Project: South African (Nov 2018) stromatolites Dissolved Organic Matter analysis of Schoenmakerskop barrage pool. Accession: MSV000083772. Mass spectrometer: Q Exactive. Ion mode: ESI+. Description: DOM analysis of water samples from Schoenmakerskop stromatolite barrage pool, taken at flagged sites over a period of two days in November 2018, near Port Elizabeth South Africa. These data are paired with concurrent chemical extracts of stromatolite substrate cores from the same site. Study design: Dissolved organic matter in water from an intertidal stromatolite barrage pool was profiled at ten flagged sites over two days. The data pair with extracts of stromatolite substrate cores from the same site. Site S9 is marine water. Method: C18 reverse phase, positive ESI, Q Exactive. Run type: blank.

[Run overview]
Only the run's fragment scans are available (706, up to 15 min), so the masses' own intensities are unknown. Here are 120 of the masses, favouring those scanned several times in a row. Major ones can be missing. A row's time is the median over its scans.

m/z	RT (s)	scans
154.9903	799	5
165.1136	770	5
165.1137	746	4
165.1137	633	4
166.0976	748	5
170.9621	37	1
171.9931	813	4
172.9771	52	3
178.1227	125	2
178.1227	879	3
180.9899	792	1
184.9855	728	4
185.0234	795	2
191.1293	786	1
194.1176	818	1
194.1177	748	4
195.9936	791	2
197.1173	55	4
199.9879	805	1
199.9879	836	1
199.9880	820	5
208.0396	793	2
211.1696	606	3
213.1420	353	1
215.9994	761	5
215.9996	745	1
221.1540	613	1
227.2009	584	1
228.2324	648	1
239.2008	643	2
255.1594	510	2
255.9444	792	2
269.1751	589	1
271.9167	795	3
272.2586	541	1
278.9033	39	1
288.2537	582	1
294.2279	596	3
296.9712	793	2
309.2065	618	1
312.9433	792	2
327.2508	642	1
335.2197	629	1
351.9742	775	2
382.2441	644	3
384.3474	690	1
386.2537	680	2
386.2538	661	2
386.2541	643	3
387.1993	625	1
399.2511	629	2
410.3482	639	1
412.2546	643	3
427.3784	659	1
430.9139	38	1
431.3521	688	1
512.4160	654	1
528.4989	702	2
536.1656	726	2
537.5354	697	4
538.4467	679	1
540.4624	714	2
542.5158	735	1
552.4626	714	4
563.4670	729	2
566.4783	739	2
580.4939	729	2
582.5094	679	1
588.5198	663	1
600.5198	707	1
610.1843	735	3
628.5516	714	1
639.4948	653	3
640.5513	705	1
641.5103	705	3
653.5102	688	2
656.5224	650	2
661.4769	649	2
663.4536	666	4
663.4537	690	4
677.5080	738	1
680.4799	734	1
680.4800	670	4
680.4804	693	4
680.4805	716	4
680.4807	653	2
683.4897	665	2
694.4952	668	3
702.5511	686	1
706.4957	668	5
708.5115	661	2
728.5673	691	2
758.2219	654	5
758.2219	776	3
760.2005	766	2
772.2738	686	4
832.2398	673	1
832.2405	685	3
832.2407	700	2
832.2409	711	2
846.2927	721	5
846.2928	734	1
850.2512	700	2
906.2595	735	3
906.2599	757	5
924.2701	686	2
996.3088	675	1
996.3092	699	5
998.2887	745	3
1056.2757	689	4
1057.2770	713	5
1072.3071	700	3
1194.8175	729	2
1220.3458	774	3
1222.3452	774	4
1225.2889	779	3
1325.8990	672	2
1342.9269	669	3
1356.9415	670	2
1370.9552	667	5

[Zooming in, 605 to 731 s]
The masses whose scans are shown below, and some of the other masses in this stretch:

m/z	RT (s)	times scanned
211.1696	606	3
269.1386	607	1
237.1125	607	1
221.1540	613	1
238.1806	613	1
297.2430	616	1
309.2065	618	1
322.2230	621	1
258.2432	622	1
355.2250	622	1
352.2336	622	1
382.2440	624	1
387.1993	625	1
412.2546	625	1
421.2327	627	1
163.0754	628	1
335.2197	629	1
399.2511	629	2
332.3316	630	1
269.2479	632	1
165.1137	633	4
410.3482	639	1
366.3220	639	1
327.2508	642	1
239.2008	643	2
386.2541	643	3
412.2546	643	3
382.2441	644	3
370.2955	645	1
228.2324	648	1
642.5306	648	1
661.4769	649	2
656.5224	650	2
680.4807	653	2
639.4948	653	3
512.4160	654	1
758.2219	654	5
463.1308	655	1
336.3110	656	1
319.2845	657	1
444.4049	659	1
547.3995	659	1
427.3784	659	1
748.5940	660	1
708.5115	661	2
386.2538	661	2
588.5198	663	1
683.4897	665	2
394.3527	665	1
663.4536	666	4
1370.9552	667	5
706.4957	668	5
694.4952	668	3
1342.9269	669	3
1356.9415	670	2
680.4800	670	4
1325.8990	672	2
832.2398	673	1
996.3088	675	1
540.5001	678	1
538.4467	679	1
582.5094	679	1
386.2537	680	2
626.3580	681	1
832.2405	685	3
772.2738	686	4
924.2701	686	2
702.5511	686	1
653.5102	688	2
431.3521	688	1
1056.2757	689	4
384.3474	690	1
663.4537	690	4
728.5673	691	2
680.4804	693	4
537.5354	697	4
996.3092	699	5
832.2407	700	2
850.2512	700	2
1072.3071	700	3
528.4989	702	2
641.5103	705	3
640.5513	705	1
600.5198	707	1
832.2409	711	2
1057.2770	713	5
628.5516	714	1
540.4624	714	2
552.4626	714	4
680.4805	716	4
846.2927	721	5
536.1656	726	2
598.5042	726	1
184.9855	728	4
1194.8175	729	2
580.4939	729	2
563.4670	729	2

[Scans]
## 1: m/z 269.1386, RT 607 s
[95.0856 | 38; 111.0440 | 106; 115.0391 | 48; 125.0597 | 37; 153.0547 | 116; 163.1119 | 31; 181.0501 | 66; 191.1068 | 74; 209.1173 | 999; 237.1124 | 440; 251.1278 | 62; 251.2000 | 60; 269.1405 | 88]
The ion is C14H21O5+.
Assigned peaks: 269.1405 = C14H21O5+ precursor; 251.1278 = C14H19O4+ (H2O lost); 237.1124 = C13H17O4+ (CH4O lost); 209.1173 = C12H17O3+ (C2H4O2 lost); 191.1068 = C12H15O2+ (C2H6O3 lost); 181.0501 = C9H9O4+ (C5H12O lost); 153.0547 = C8H9O3+; 115.0391 = C5H7O3+; 111.0440 = C6H7O2+

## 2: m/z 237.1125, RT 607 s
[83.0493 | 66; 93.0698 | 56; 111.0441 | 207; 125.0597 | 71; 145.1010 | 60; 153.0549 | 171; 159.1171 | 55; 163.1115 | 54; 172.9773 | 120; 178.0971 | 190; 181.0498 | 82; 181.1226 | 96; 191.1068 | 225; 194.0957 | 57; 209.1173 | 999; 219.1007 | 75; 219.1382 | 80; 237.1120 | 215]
The ion is C13H17O4+.
Ranked candidates for C13H16O4 [M+H]+: CC1(C)CC(=O)C2=C(C1)OC1OC(=O)CC21C 6%; CC1(C)CC(=O)C2=C(C1)OC1(CCC(=O)O1)C2 6%; not listed 88%
Assigned peaks: 237.1120 = C13H17O4+ precursor; 219.1007 = C13H15O3+ (H2O lost); 209.1173 = C12H17O3+ (CO lost); 191.1068 = C12H15O2+ (CH2O2 lost); 181.1226 = C11H17O2+ (C2O2 lost); 181.0498 = C9H9O4+ (C4H8 lost); 163.1115 = C11H15O+ (C2H2O3 lost); 159.1171 = C12H15+ (CH2O4 lost); 153.0549 = C8H9O3+ (C5H8O lost); 145.1010 = C11H13+ (C2H4O4 lost); 125.0597 = C7H9O2+; 111.0441 = C6H7O2+; 93.0698 = C7H9+; 83.0493 = C5H7O+

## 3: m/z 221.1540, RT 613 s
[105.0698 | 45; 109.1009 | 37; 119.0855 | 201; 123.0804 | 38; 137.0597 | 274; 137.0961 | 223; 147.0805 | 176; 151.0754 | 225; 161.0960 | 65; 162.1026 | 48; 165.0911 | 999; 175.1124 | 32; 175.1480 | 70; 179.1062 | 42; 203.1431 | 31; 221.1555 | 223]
The ion is C14H21O2+.
Assigned peaks: 221.1555 = C14H21O2+ precursor; 179.1062 = C11H15O2+ (C3H6 lost); 175.1480 = C13H19+ (CH2O2 lost); 165.0911 = C10H13O2+ (C4H8 lost); 161.0960 = C11H13O+ (C3H8O lost); 151.0754 = C9H11O2+ (C5H10 lost); 147.0805 = C10H11O+ (C4H10O lost); 137.0961 = C9H13O+ (C5H8O lost); 137.0597 = C8H9O2+ (C6H12 lost); 119.0855 = C9H11+; 105.0698 = C8H9+

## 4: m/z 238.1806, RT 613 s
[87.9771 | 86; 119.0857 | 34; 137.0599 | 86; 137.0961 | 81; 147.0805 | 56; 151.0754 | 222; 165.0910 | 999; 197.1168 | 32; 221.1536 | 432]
The ion is C14H24NO2+.
Assigned peaks: 221.1536 = C14H21O2+ (NH3 lost); 165.0910 = C10H13O2+ (C4H11N lost); 151.0754 = C9H11O2+ (C5H13N lost); 137.0961 = C9H13O+; 137.0599 = C8H9O2+

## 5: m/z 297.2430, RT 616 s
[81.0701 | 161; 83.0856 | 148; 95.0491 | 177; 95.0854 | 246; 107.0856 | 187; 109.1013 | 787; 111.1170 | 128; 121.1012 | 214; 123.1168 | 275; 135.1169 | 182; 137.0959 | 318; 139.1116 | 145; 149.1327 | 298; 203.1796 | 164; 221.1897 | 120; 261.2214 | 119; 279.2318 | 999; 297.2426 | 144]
The ion is C18H33O3+.
Assigned peaks: 297.2426 = C18H33O3+ precursor; 279.2318 = C18H31O2+ (H2O lost); 261.2214 = C18H29O+ (2 H2O lost); 221.1897 = C15H25O+ (C3H8O2 lost); 203.1796 = C15H23+; 149.1327 = C11H17+; 139.1116 = C9H15O+; 137.0959 = C9H13O+; 135.1169 = C10H15+; 123.1168 = C9H15+; 121.1012 = C9H13+; 111.1170 = C8H15+; 109.1013 = C8H13+; 107.0856 = C8H11+; 95.0854 = C7H11+; 95.0491 = C6H7O+; 83.0856 = C6H11+; 81.0701 = C6H9+

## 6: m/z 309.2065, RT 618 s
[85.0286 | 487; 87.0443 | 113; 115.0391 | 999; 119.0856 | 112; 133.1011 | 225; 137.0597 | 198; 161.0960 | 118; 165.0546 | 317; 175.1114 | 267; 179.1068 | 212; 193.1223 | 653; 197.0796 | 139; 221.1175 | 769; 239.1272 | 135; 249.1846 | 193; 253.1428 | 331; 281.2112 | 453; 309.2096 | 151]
The ion is C18H29O4+.
Assigned peaks: 309.2096 = C18H29O4+ precursor; 281.2112 = C17H29O3+ (CO lost); 253.1428 = C14H21O4+ (C4H8 lost); 249.1846 = C16H25O2+ (C2H4O2 lost); 239.1272 = C13H19O4+ (C5H10 lost); 221.1175 = C13H17O3+ (C5H12O lost); 193.1223 = C12H17O2+; 179.1068 = C11H15O2+; 175.1114 = C12H15O+; 165.0546 = C9H9O3+; 161.0960 = C11H13O+; 137.0597 = C8H9O2+; 133.1011 = C10H13+; 119.0856 = C9H11+; 115.0391 = C5H7O3+; 87.0443 = C4H7O2+; 85.0286 = C4H5O2+

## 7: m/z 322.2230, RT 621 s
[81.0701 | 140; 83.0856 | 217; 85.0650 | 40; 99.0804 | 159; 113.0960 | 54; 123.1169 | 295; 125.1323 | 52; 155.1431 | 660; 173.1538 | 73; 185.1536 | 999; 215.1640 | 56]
Ion C15H32NO6+, likely [M+NH4]+ of C15H28O6; structure open.
Ranked candidates for C15H28O6 [M+NH4]+: 9-(acetyloxymethoxy)nonoxymethyl acetate, CC(=O)OCOCCCCCCCCCOCOC(C)=O 16%; not listed 84%
Assigned peaks: 215.1640 = C12H23O3+; 185.1536 = C11H21O2+; 173.1538 = C10H21O2+; 155.1431 = C10H19O+; 125.1323 = C9H17+; 123.1169 = C9H15+; 113.0960 = C7H13O+; 99.0804 = C6H11O+; 83.0856 = C6H11+; 81.0701 = C6H9+

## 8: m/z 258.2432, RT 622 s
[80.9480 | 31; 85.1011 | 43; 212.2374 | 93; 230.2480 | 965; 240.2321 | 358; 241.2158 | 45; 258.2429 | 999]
Ion C15H32NO2+, likely [M+H]+ of C15H31NO2; structure open.
Assigned peaks: 258.2429 = C15H32NO2+ precursor; 241.2158 = C15H29O2+ (NH3 lost); 240.2321 = C15H30NO+ (H2O lost); 230.2480 = C14H32NO+ (CO lost); 212.2374 = C14H30N+ (CH2O2 lost); 85.1011 = C6H13+

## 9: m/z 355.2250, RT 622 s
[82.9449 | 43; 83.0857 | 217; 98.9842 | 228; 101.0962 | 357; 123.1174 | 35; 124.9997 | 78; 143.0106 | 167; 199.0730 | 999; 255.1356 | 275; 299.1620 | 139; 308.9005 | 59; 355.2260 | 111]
Ion C16H36O6P+, likely [M+H]+ of C16H35O6P; structure open. Class: Organic phosphoric acids and derivatives.
Ranked candidates for C16H35O6P [M+H]+: CCCCOCCOP(=O)(OCCCC)OCCOCCCC (in silico) 22%; not listed 78%
Assigned peaks: 355.2260 = C16H36O6P+ precursor; 299.1620 = C12H28O6P+ (C4H8 lost); 255.1356 = C10H24O5P+; 199.0730 = C6H16O5P+; 143.0106 = C2H8O5P+; 124.9997 = C2H6O4P+; 101.0962 = C6H13O+; 98.9842 = H4O4P+; 83.0857 = C6H11+

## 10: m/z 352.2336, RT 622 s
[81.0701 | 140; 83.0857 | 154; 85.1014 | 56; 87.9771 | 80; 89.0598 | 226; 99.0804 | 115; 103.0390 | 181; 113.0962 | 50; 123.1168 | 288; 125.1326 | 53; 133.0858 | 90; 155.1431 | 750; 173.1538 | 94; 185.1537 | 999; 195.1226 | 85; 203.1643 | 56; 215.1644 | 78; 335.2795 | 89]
Ion C16H34NO7+, likely [M+NH4]+ of C16H30O7; structure open. Class: Carboxylic acids and derivatives.
Assigned peaks: 215.1644 = C12H23O3+; 203.1643 = C11H23O3+; 195.1226 = C8H19O5+; 185.1537 = C11H21O2+; 173.1538 = C10H21O2+; 155.1431 = C10H19O+; 133.0858 = C6H13O3+; 125.1326 = C9H17+; 123.1168 = C9H15+; 113.0962 = C7H13O+; 103.0390 = C4H7O3+; 99.0804 = C6H11O+; 89.0598 = C4H9O2+; 85.1014 = C6H13+; 83.0857 = C6H11+; 81.0701 = C6H9+

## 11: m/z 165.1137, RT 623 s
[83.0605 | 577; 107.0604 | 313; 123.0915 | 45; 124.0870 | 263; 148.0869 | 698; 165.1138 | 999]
The ion is C8H13N4+.
Assigned peaks: 165.1138 = C8H13N4+ precursor; 148.0869 = C8H10N3+ (NH3 lost); 124.0870 = C6H10N3+ (C2H3N lost); 123.0915 = C7H11N2+ (CH2N2 lost); 107.0604 = C6H7N2+ (C2H6N2 lost); 83.0605 = C4H7N2+ (C4H6N2 lost)

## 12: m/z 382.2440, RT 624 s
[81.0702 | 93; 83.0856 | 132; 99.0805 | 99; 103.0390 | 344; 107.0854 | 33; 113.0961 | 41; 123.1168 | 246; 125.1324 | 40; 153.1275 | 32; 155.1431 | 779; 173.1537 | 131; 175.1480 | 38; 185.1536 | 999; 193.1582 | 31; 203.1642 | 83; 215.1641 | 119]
Ion C17H36NO8+, likely [M+NH4]+ of C17H32O8; structure open.
Assigned peaks: 215.1641 = C12H23O3+; 203.1642 = C11H23O3+; 185.1536 = C11H21O2+; 173.1537 = C10H21O2+; 155.1431 = C10H19O+; 125.1324 = C9H17+; 123.1168 = C9H15+; 113.0961 = C7H13O+; 103.0390 = C4H7O3+; 99.0805 = C6H11O+; 83.0856 = C6H11+; 81.0702 = C6H9+

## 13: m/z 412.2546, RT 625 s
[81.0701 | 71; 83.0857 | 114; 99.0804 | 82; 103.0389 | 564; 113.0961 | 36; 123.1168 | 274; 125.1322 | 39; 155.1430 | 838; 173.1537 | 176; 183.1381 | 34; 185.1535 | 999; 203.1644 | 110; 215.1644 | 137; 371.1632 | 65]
Ion C18H38NO9+, likely [M+NH4]+ of C18H34O9; structure open.
Assigned peaks: 215.1644 = C12H23O3+; 203.1644 = C11H23O3+; 185.1535 = C11H21O2+; 173.1537 = C10H21O2+; 155.1430 = C10H19O+; 123.1168 = C9H15+; 103.0389 = C4H7O3+; 99.0804 = C6H11O+; 83.0857 = C6H11+; 81.0701 = C6H9+

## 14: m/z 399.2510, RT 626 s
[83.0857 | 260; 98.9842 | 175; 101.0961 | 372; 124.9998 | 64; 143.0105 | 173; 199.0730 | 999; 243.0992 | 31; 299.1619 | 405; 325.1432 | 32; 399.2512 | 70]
[M+H]+ of Tri(butoxyethyl)phosphate (C18H39O7P); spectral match. CCCCOCCOP(=O)(OCCOCCCC)OCCOCCCC. (Organic acids and derivatives / Organic phosphoric acids and derivatives).
Assigned peaks: 399.2512 = C18H40O7P+ precursor; 299.1619 = C12H28O6P+ (piece *OP(=O)(OCCOCCCC)OCCOCCCC); 243.0992 = C8H20O6P+; 199.0730 = C6H16O5P+; 143.0105 = C2H8O5P+; 124.9998 = C2H6O4P+; 101.0961 = C6H13O+ (piece *CCOCCCC); 98.9842 = H4O4P+; 83.0857 = C6H11+

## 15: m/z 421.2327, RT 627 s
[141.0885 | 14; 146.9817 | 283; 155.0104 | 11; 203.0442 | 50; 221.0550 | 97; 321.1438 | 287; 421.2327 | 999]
Appears at about the same time as scan 14, and together they fit one molecule, C18H39O7P, as [M+H]+ there and [M+Na]+ here. So this ion is probably C18H39NaO7P+.
Ranked candidates for C18H39O7P [M+Na]+: Tri(butoxyethyl)phosphate, CCCCOCCOP(=O)(OCCOCCCC)OCCOCCCC 17%; not listed 83%
Assigned peaks: 421.2327 = C18H39NaO7P+ precursor; 321.1438 = C12H27NaO6P+; 221.0550 = C6H15NaO5P+; 203.0442 = C6H13NaO4P+; 146.9817 = C2H5NaO4P+; 141.0885 = C6H14NaO2+

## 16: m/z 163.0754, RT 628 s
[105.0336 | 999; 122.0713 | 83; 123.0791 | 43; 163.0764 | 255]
Ion C10H11O2+, likely [M+H]+ of C10H10O2; structure open.
Ranked candidates for C10H10O2 [M+H]+: Allyl benzoate, C=CCOC(=O)c1ccccc1 44%; Benzoylacetone, CC(=O)CC(=O)c1ccccc1 18%; 1-(7-methoxycyclohepta-1,3,4,6-tetraen-1-yl)ethanone, COC1=CC=C=CC=C1C(C)=O 9%; not listed 29%
Assigned peaks: 163.0764 = C10H11O2+ precursor; 105.0336 = C7H5O+ (C3H6O lost)

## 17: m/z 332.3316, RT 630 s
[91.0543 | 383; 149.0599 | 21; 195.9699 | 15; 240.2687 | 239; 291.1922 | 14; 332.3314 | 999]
[M]+ of C23H42N: Benzyl-dimethyl-tetradecylammonium, CCCCCCCCCCCCCC[N+](C)(C)Cc1ccccc1, or an isomer much like it. Class: Benzene and substituted derivatives.
Assigned peaks: 332.3314 = C23H42N+ precursor; 240.2687 = C16H34N+ (C7H8 lost); 91.0543 = C7H7+

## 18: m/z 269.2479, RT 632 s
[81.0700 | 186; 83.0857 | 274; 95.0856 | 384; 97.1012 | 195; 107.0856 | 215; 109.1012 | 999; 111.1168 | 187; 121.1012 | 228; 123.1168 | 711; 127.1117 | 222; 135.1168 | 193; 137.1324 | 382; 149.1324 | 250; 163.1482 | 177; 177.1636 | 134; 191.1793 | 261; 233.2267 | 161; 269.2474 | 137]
Ion C17H33O2+, likely [M+H]+ of C17H32O2; structure open.
Assigned peaks: 269.2474 = C17H33O2+ precursor; 233.2267 = C17H29+ (2 H2O lost); 191.1793 = C14H23+; 137.1324 = C10H17+; 135.1168 = C10H15+; 127.1117 = C8H15O+; 123.1168 = C9H15+; 121.1012 = C9H13+; 111.1168 = C8H15+; 109.1012 = C8H13+; 107.0856 = C8H11+; 97.1012 = C7H13+; 95.0856 = C7H11+; 83.0857 = C6H11+; 81.0700 = C6H9+

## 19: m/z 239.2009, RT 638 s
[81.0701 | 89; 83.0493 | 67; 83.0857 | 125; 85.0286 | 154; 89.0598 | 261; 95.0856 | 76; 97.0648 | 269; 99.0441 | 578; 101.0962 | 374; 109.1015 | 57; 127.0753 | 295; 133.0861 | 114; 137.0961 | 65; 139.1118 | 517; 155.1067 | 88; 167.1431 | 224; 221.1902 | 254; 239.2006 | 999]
The ion is C15H27O2+.
Assigned peaks: 239.2006 = C15H27O2+ precursor; 221.1902 = C15H25O+ (H2O lost); 167.1431 = C11H19O+ (C4H8O lost); 155.1067 = C9H15O2+ (C6H12 lost); 139.1118 = C9H15O+; 137.0961 = C9H13O+; 127.0753 = C7H11O2+; 109.1015 = C8H13+; 101.0962 = C6H13O+; 99.0441 = C5H7O2+; 97.0648 = C6H9O+; 95.0856 = C7H11+; 85.0286 = C4H5O2+; 83.0857 = C6H11+; 83.0493 = C5H7O+; 81.0701 = C6H9+

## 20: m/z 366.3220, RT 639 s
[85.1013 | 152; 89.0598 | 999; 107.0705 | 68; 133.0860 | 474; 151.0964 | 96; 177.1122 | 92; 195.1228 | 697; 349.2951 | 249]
Ion C19H44NO5+, likely [M+NH4]+ of C19H40O5; structure open. Class: Organooxygen compounds.
Ranked candidates for C19H40O5 [M+NH4]+: 2-[2-[2-(2-undecoxyethoxy)ethoxy]ethoxy]ethanol, CCCCCCCCCCCOCCOCCOCCOCCO 49%; not listed 51%
Assigned peaks: 349.2951 = C19H41O5+ (NH3 lost); 195.1228 = C8H19O5+; 151.0964 = C6H15O4+; 107.0705 = C4H11O3+; 85.1013 = C6H13+

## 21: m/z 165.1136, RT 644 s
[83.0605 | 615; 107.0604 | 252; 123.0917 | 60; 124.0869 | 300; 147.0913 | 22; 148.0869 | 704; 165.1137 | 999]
The ion is C8H13N4+.
Assigned peaks: 165.1137 = C8H13N4+ precursor; 148.0869 = C8H10N3+ (NH3 lost); 124.0869 = C6H10N3+ (C2H3N lost); 123.0917 = C7H11N2+ (CH2N2 lost); 107.0604 = C6H7N2+ (C2H6N2 lost); 83.0605 = C4H7N2+ (C4H6N2 lost)

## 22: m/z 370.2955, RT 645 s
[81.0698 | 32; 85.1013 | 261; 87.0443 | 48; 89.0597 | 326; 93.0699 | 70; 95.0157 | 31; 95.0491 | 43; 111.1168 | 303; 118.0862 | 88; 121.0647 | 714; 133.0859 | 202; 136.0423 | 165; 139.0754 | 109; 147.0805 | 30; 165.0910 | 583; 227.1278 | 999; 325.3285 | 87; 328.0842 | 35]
The ion is C21H40NO4+. Class: Phenol ethers.
Assigned peaks: 227.1278 = C12H19O4+; 165.0910 = C10H13O2+; 139.0754 = C8H11O2+; 121.0647 = C8H9O+; 111.1168 = C8H15+; 95.0491 = C6H7O+; 93.0699 = C7H9+; 87.0443 = C4H7O2+; 85.1013 = C6H13+

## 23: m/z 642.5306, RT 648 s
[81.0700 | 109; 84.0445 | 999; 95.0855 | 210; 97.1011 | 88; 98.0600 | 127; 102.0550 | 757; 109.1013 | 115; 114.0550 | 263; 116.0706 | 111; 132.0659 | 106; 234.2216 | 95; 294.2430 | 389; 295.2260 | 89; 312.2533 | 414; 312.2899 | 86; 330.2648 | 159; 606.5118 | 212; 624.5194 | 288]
The ion is C37H72NO7+.
Assigned peaks: 624.5194 = C37H70NO6+ (H2O lost); 606.5118 = C37H68NO5+ (2 H2O lost); 330.2648 = C18H36NO4+; 312.2899 = C19H38NO2+; 312.2533 = C18H34NO3+; 295.2260 = C18H31O3+; 294.2430 = C18H32NO2+; 234.2216 = C16H28N+; 132.0659 = C5H10NO3+; 116.0706 = C5H10NO2+; 114.0550 = C5H8NO2+; 109.1013 = C8H13+; 102.0550 = C4H8NO2+; 98.0600 = C5H8NO+; 97.1011 = C7H13+; 95.0855 = C7H11+; 84.0445 = C4H6NO+; 81.0700 = C6H9+

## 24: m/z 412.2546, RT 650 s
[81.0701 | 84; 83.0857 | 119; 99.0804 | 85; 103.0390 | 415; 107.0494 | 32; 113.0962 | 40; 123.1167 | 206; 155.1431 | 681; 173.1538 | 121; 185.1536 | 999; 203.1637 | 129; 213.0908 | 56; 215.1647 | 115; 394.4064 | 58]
Ion C18H38NO9+, likely [M+NH4]+ of C18H34O9; structure open.
Assigned peaks: 215.1647 = C12H23O3+; 213.0908 = C14H13O2+; 203.1637 = C11H23O3+; 185.1536 = C11H21O2+; 173.1538 = C10H21O2+; 155.1431 = C10H19O+; 123.1167 = C9H15+; 113.0962 = C7H13O+; 103.0390 = C4H7O3+; 99.0804 = C6H11O+; 83.0857 = C6H11+; 81.0701 = C6H9+

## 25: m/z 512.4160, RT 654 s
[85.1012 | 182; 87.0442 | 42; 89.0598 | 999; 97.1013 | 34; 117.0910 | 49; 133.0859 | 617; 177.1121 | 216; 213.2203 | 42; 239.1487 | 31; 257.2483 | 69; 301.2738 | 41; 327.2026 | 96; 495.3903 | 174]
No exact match. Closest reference: Polidocanol, CCCCCCCCCCCCOCCOCCOCCOCCOCCOCCOCCOCCOCCO ([M+NH4]+ 600.4681), shifted by -88.0524 (-C4H8O2). Likely C26H54O8, observed as [M+NH4]+. The link is tentative.
Assigned peaks: 495.3903 = C26H55O8+ (NH3 lost); 327.2026 = C14H31O8+; 257.2483 = C16H33O2+; 239.1487 = C10H23O6+; 177.1121 = C8H17O4+; 133.0859 = C6H13O3+; 117.0910 = C6H13O2+; 97.1013 = C7H13+; 89.0598 = C4H9O2+; 87.0442 = C4H7O2+; 85.1012 = C6H13+

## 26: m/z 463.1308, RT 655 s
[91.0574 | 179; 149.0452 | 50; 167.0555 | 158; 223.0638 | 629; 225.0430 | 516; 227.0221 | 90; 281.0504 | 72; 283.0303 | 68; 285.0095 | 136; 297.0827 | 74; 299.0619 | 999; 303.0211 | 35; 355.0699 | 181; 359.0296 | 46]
Likely siloxane background ion.

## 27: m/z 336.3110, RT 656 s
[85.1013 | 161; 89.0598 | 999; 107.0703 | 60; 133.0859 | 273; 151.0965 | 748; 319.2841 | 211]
[M+NH4]+ of C18H38O4; probably Triethylene Glycol Monododecyl Ether, CCCCCCCCCCCCOCCOCCOCCO or a near isomer. Class: Organooxygen compounds.
Assigned peaks: 319.2841 = C18H39O4+ (NH3 lost); 151.0965 = C6H15O4+; 107.0703 = C4H11O3+; 85.1013 = C6H13+

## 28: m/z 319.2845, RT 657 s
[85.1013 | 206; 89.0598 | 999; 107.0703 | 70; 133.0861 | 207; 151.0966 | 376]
Appears at about the same time as scan 27, and the two masses fit one molecule, C18H38O4, as [M+NH4]+ there and [M+H]+ here. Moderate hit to Triethylene Glycol Monododecyl Ether, CCCCCCCCCCCCOCCOCCOCCO; C18H38O4 as [M+H]+. The formula is firmer than the structure. Branching and double-bond position are not determined by this spectrum.
Assigned peaks: 151.0966 = C6H15O4+; 107.0703 = C4H11O3+; 85.1013 = C6H13+

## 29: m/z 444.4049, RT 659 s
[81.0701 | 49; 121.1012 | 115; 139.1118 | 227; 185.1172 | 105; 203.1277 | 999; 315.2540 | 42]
The ion is C26H54NO4+. Class: Fatty Acyls.
Assigned peaks: 315.2540 = C18H35O4+; 203.1277 = C10H19O4+; 185.1172 = C10H17O3+; 139.1118 = C9H15O+; 121.1012 = C9H13+; 81.0701 = C6H9+

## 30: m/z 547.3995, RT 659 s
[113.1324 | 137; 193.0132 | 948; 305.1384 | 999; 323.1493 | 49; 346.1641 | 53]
The ion is C33H55O6+. Class: Benzene and substituted derivatives.
Assigned peaks: 323.1493 = C17H23O6+; 305.1384 = C17H21O5+; 193.0132 = C9H5O5+; 113.1324 = C8H17+

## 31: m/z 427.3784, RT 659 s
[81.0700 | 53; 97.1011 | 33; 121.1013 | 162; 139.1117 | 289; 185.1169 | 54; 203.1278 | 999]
Ion C26H51O4+, likely [M+H]+ of C26H50O4; structure open. Class: Fatty Acyls.
Ranked candidates for C26H50O4 [M+H]+: bis (2ethylhexyl) sebacate, CCCCC(CC)COC(=O)CCCCCCCCC(=O)OCC(CC)CCCC 23%; Dioctyl sebacate, CCCCCCCCOC(=O)CCCCCCCCC(=O)OCCCCCCCC 9%; 10-O-(2-ethylhexyl) 1-O-octyl decanedioate, CCCCCCCCOC(=O)CCCCCCCCC(=O)OCC(CC)CCCC 5%; bis(6-methylheptyl) decanedioate, CC(C)CCCCCOC(=O)CCCCCCCCC(=O)OCCCCCC(C)C 4%; not listed 59%
Assigned peaks: 203.1278 = C10H19O4+; 185.1169 = C10H17O3+; 139.1117 = C9H15O+; 121.1013 = C9H13+; 81.0700 = C6H9+

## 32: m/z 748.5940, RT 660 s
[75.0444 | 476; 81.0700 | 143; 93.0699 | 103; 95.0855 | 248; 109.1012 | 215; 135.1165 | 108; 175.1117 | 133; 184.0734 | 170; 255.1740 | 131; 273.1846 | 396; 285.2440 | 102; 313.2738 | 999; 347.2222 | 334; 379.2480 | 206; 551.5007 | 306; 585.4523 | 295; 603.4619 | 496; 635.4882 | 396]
Level 3: MGDG 16:0_16:0 | C41H78O10 | [M+NH4]+. The spectrum gives chain length, not branching or attachment site.
Assigned peaks: 635.4882 = C38H67O7+; 379.2480 = C22H35O5+; 347.2222 = C21H31O4+; 313.2738 = C19H37O3+; 285.2440 = C20H31N+•; 273.1846 = C18H25O2+; 255.1740 = C18H23O+; 175.1117 = C12H15O+; 135.1165 = C10H15+; 109.1012 = C8H13+; 95.0855 = C7H11+; 93.0699 = C7H9+; 81.0700 = C6H9+; 75.0444 = C3H7O2+

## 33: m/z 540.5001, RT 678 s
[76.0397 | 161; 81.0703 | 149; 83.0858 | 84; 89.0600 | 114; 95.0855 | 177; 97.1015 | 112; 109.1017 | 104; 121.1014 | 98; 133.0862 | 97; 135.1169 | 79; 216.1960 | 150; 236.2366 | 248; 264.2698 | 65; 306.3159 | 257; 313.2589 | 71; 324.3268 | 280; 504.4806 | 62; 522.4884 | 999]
The ion is C33H66NO4+.
Assigned peaks: 522.4884 = C33H64NO3+ (H2O lost); 324.3268 = C21H42NO+; 306.3159 = C21H40N+; 236.2366 = C16H30N+; 216.1960 = C12H26NO2+; 135.1169 = C10H15+; 121.1014 = C9H13+; 109.1017 = C8H13+; 97.1015 = C7H13+; 95.0855 = C7H11+; 83.0858 = C6H11+; 81.0703 = C6H9+; 76.0397 = C2H6NO2+

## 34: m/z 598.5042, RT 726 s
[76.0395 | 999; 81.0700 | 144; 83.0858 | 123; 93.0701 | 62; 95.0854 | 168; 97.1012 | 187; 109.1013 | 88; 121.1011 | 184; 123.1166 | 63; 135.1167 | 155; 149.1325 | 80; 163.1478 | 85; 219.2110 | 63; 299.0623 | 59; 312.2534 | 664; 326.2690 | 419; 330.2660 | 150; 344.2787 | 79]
Ion C35H68NO6+, likely [M+H]+ of C35H67NO6; structure open. Class: Carboxylic acids and derivatives.
Assigned peaks: 344.2787 = C19H38NO4+; 326.2690 = C19H36NO3+; 312.2534 = C18H34NO3+; 219.2110 = C16H27+; 163.1478 = C12H19+; 149.1325 = C11H17+; 135.1167 = C10H15+; 123.1166 = C9H15+; 121.1011 = C9H13+; 109.1013 = C8H13+; 97.1012 = C7H13+; 95.0854 = C7H11+; 93.0701 = C7H9+; 83.0858 = C6H11+; 81.0700 = C6H9+; 76.0395 = C2H6NO2+

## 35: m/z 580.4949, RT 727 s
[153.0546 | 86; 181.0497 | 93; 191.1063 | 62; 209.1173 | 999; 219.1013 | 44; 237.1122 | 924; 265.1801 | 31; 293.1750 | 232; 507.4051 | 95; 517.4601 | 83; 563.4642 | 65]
Ion C35H66NO5+, likely [M+NH4]+ of C35H62O5; structure open.
Assigned peaks: 517.4601 = C34H61O3+ (CH5NO2 lost); 507.4051 = C31H55O5+ (C4H11N lost); 293.1750 = C17H25O4+; 237.1122 = C13H17O4+; 219.1013 = C13H15O3+; 209.1173 = C12H17O3+; 191.1063 = C12H15O2+; 181.0497 = C9H9O4+; 153.0546 = C8H9O3+

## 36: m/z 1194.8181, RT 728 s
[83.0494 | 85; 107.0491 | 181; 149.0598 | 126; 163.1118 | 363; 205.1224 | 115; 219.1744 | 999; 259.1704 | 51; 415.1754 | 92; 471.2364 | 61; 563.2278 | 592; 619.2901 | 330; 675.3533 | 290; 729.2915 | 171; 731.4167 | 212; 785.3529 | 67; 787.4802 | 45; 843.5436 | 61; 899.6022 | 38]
[M+NH4]+ of C73H108O12, probably Antioxidant 1010, CC(C)(C)c1cc(CCC(=O)OCC(COC(=O)CCc2cc(C(C)(C)C)c(O)c(C(C)(C)C)c2)(COC(=O)CCc2cc(C(C)(C)C)c(O)c(C(C)(C)C)c2)COC(=O)CCc2cc(C(C)(C)C)c(O)c(C(C)(C)C)c2)cc(C(C)(C)C)c1O.
Ranked candidates for C73H108O12 [M+NH4]+: Antioxidant 1010, CC(C)(C)c1cc(CCC(=O)OCC(COC(=O)CCc2cc(C(C)(C)C)c(O)c(C(C)(C)C)c2)(COC(=O)CCc2cc(C(C)(C)C)c(O)c(C(C)(C)C)c2)COC(=O)CCc2cc(C(C)(C)C)c(O)c(C(C)(C)C)c2)cc(C(C)(C)C)c1O 85%; not listed 15%
Assigned peaks: 787.4802 = C48H67O9+; 785.3529 = C45H53O12+; 731.4167 = C44H59O9+; 729.2915 = C41H45O12+; 675.3533 = C40H51O9+; 471.2364 = C27H35O7+; 415.1754 = C23H27O7+; 259.1704 = C17H23O2+; 219.1744 = C15H23O+ (piece *Cc1cc(C(C)(C)C)c(O)c(C(C)(C)C)c1); 205.1224 = C13H17O2+; 163.1118 = C11H15O+; 149.0598 = C9H9O2+; 107.0491 = C7H7O+ hydroxybenzyl; 83.0494 = C5H7O+

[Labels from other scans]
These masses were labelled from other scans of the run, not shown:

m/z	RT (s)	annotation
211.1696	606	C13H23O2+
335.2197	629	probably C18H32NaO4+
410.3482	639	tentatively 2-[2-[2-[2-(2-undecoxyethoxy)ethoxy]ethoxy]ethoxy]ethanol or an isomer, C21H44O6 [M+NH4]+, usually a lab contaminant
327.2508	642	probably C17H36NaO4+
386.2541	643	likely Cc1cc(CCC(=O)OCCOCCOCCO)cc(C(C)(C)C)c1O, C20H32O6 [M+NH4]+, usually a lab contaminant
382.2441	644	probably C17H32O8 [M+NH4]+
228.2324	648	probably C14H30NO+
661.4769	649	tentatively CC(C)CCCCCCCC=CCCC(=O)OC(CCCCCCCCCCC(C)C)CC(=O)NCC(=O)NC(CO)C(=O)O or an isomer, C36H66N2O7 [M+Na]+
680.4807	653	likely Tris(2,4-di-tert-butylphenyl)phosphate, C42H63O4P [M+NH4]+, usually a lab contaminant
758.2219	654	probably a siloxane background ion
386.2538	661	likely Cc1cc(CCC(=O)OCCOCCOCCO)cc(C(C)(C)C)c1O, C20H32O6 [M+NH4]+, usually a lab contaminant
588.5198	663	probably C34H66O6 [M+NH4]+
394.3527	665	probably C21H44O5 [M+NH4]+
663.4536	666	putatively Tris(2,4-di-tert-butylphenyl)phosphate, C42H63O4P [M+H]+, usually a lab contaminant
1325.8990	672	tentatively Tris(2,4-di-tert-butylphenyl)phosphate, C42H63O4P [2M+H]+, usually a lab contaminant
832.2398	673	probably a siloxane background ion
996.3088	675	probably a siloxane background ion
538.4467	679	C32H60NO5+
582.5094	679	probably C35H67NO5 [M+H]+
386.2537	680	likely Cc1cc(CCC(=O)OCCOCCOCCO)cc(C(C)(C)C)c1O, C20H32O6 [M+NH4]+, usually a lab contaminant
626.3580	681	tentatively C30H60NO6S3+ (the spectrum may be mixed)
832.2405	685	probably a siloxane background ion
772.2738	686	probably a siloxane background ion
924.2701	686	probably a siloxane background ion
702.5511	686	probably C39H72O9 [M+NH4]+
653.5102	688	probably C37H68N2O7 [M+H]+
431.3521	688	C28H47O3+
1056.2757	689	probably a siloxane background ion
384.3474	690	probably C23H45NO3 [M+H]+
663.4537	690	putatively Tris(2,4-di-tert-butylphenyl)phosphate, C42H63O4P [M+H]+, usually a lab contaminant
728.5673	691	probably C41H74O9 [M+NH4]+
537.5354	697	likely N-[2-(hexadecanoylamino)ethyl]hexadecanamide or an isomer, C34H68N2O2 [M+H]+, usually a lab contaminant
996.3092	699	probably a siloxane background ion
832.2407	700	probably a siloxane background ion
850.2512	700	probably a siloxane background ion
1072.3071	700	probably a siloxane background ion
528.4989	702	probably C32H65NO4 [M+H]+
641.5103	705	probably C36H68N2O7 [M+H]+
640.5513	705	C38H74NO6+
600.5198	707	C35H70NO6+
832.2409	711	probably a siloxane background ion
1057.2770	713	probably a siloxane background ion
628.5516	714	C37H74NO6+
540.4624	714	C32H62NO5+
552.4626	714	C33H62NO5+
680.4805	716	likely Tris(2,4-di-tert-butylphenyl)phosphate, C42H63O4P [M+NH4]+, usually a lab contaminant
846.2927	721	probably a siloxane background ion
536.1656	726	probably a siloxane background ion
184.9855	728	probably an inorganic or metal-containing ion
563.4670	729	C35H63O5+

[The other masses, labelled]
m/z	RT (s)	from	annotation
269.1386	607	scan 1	C14H21O5+
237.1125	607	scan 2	C13H17O4+
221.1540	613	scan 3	C14H21O2+
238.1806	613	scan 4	C14H24NO2+
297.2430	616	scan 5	C18H33O3+
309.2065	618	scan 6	C18H29O4+
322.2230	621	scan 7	probably C15H28O6 [M+NH4]+
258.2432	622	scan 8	probably C15H31NO2 [M+H]+
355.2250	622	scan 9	probably C16H35O6P [M+H]+
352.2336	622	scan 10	probably C16H30O7 [M+NH4]+
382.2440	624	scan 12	probably C17H32O8 [M+NH4]+
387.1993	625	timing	probably [M+Na]+ of the molecule that gives 382.2440 (C17H32O8)
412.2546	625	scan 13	probably C18H34O9 [M+NH4]+
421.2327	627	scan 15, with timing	probably [M+Na]+ of the molecule that gives 399.2511 (putatively Tri(butoxyethyl)phosphate), usually a lab contaminant
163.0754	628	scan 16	probably C10H10O2 [M+H]+
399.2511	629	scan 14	putatively Tri(butoxyethyl)phosphate, C18H39O7P [M+H]+, usually a lab contaminant
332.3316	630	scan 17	Benzyl-dimethyl-tetradecylammonium or an isomer, C23H42N [M]+, usually a lab contaminant
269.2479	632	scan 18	probably C17H32O2 [M+H]+
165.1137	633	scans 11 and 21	C8H13N4+
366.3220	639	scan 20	probably C19H40O5 [M+NH4]+, in a PEG-type series, so probably a contaminant
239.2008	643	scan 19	C15H27O2+
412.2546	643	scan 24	probably C18H34O9 [M+NH4]+
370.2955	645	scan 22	C21H40NO4+
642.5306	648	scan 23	C37H72NO7+
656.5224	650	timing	probably [M+NH4]+ of the molecule that gives 661.4769 (C36H66N2O7)
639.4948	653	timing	probably [M+H]+ of the molecule that gives 661.4769 (C36H66N2O7)
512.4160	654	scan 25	probably C26H54O8 [M+NH4]+, in a PEG-type series, so probably a contaminant
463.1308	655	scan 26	probably a siloxane background ion
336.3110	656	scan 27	likely Triethylene Glycol Monododecyl Ether or an isomer, C18H38O4 [M+NH4]+, usually a lab contaminant
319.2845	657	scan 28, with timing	probably [M+H]+ of the molecule that gives 336.3110 (likely Triethylene Glycol Monododecyl Ether or an isomer), usually a lab contaminant
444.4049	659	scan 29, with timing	probably [M+NH4]+ of the molecule that gives 427.3784 (C26H50O4)
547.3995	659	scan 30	C33H55O6+
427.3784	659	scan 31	probably C26H50O4 [M+H]+
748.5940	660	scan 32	MGDG 16:0_16:0, C41H78O10 [M+NH4]+
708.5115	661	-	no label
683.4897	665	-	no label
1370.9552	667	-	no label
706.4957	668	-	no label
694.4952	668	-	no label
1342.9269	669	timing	probably [2M+NH4]+ of the molecule that gives 663.4536 (putatively Tris(2,4-di-tert-butylphenyl)phosphate), usually a lab contaminant
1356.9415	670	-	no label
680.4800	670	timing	probably [M+NH4]+ of the molecule that gives 663.4536 (putatively Tris(2,4-di-tert-butylphenyl)phosphate), usually a lab contaminant
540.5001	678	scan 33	C33H66NO4+
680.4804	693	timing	probably [M+NH4]+ of the molecule that gives 663.4537 (putatively Tris(2,4-di-tert-butylphenyl)phosphate), usually a lab contaminant
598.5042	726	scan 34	probably C35H67NO6 [M+H]+
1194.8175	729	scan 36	likely Antioxidant 1010, C73H108O12 [M+NH4]+, usually a lab contaminant
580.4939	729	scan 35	probably C35H62O5 [M+NH4]+

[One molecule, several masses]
- At 624 s, 2 masses probably come from one molecule, C17H32O8: 382.2440 [M+NH4]+ and 387.1993 [M+Na]+.
- At 629 s, 2 masses probably come from one molecule, putatively Tri(butoxyethyl)phosphate (C18H39O7P), usually a lab contaminant: 399.2511 [M+H]+ and 421.2327 [M+Na]+.
- At 649 s, 3 masses probably come from one molecule, tentatively CC(C)CCCCCCCC=CCCC(=O)OC(CCCCCCCCCCC(C)C)CC(=O)NCC(=O)NC(CO)C(=O)O or an isomer (C36H66N2O7): 661.4769 [M+Na]+, 639.4948 [M+H]+ and 656.5224 [M+NH4]+.
- At 656 s, 2 masses probably come from one molecule, likely Triethylene Glycol Monododecyl Ether or an isomer (C18H38O4), usually a lab contaminant: 336.3110 [M+NH4]+ and 319.2845 [M+H]+.
- At 659 s, 2 masses probably come from one molecule, C26H50O4: 427.3784 [M+H]+ and 444.4049 [M+NH4]+.
- At 666 s, 3 masses probably come from one molecule, putatively Tris(2,4-di-tert-butylphenyl)phosphate (C42H63O4P), usually a lab contaminant: 663.4536 [M+H]+, 680.4800 [M+NH4]+ and 1342.9269 [2M+NH4]+.
- At 690 s, 2 masses probably come from one molecule, putatively Tris(2,4-di-tert-butylphenyl)phosphate (C42H63O4P), usually a lab contaminant: 663.4537 [M+H]+ and 680.4804 [M+NH4]+.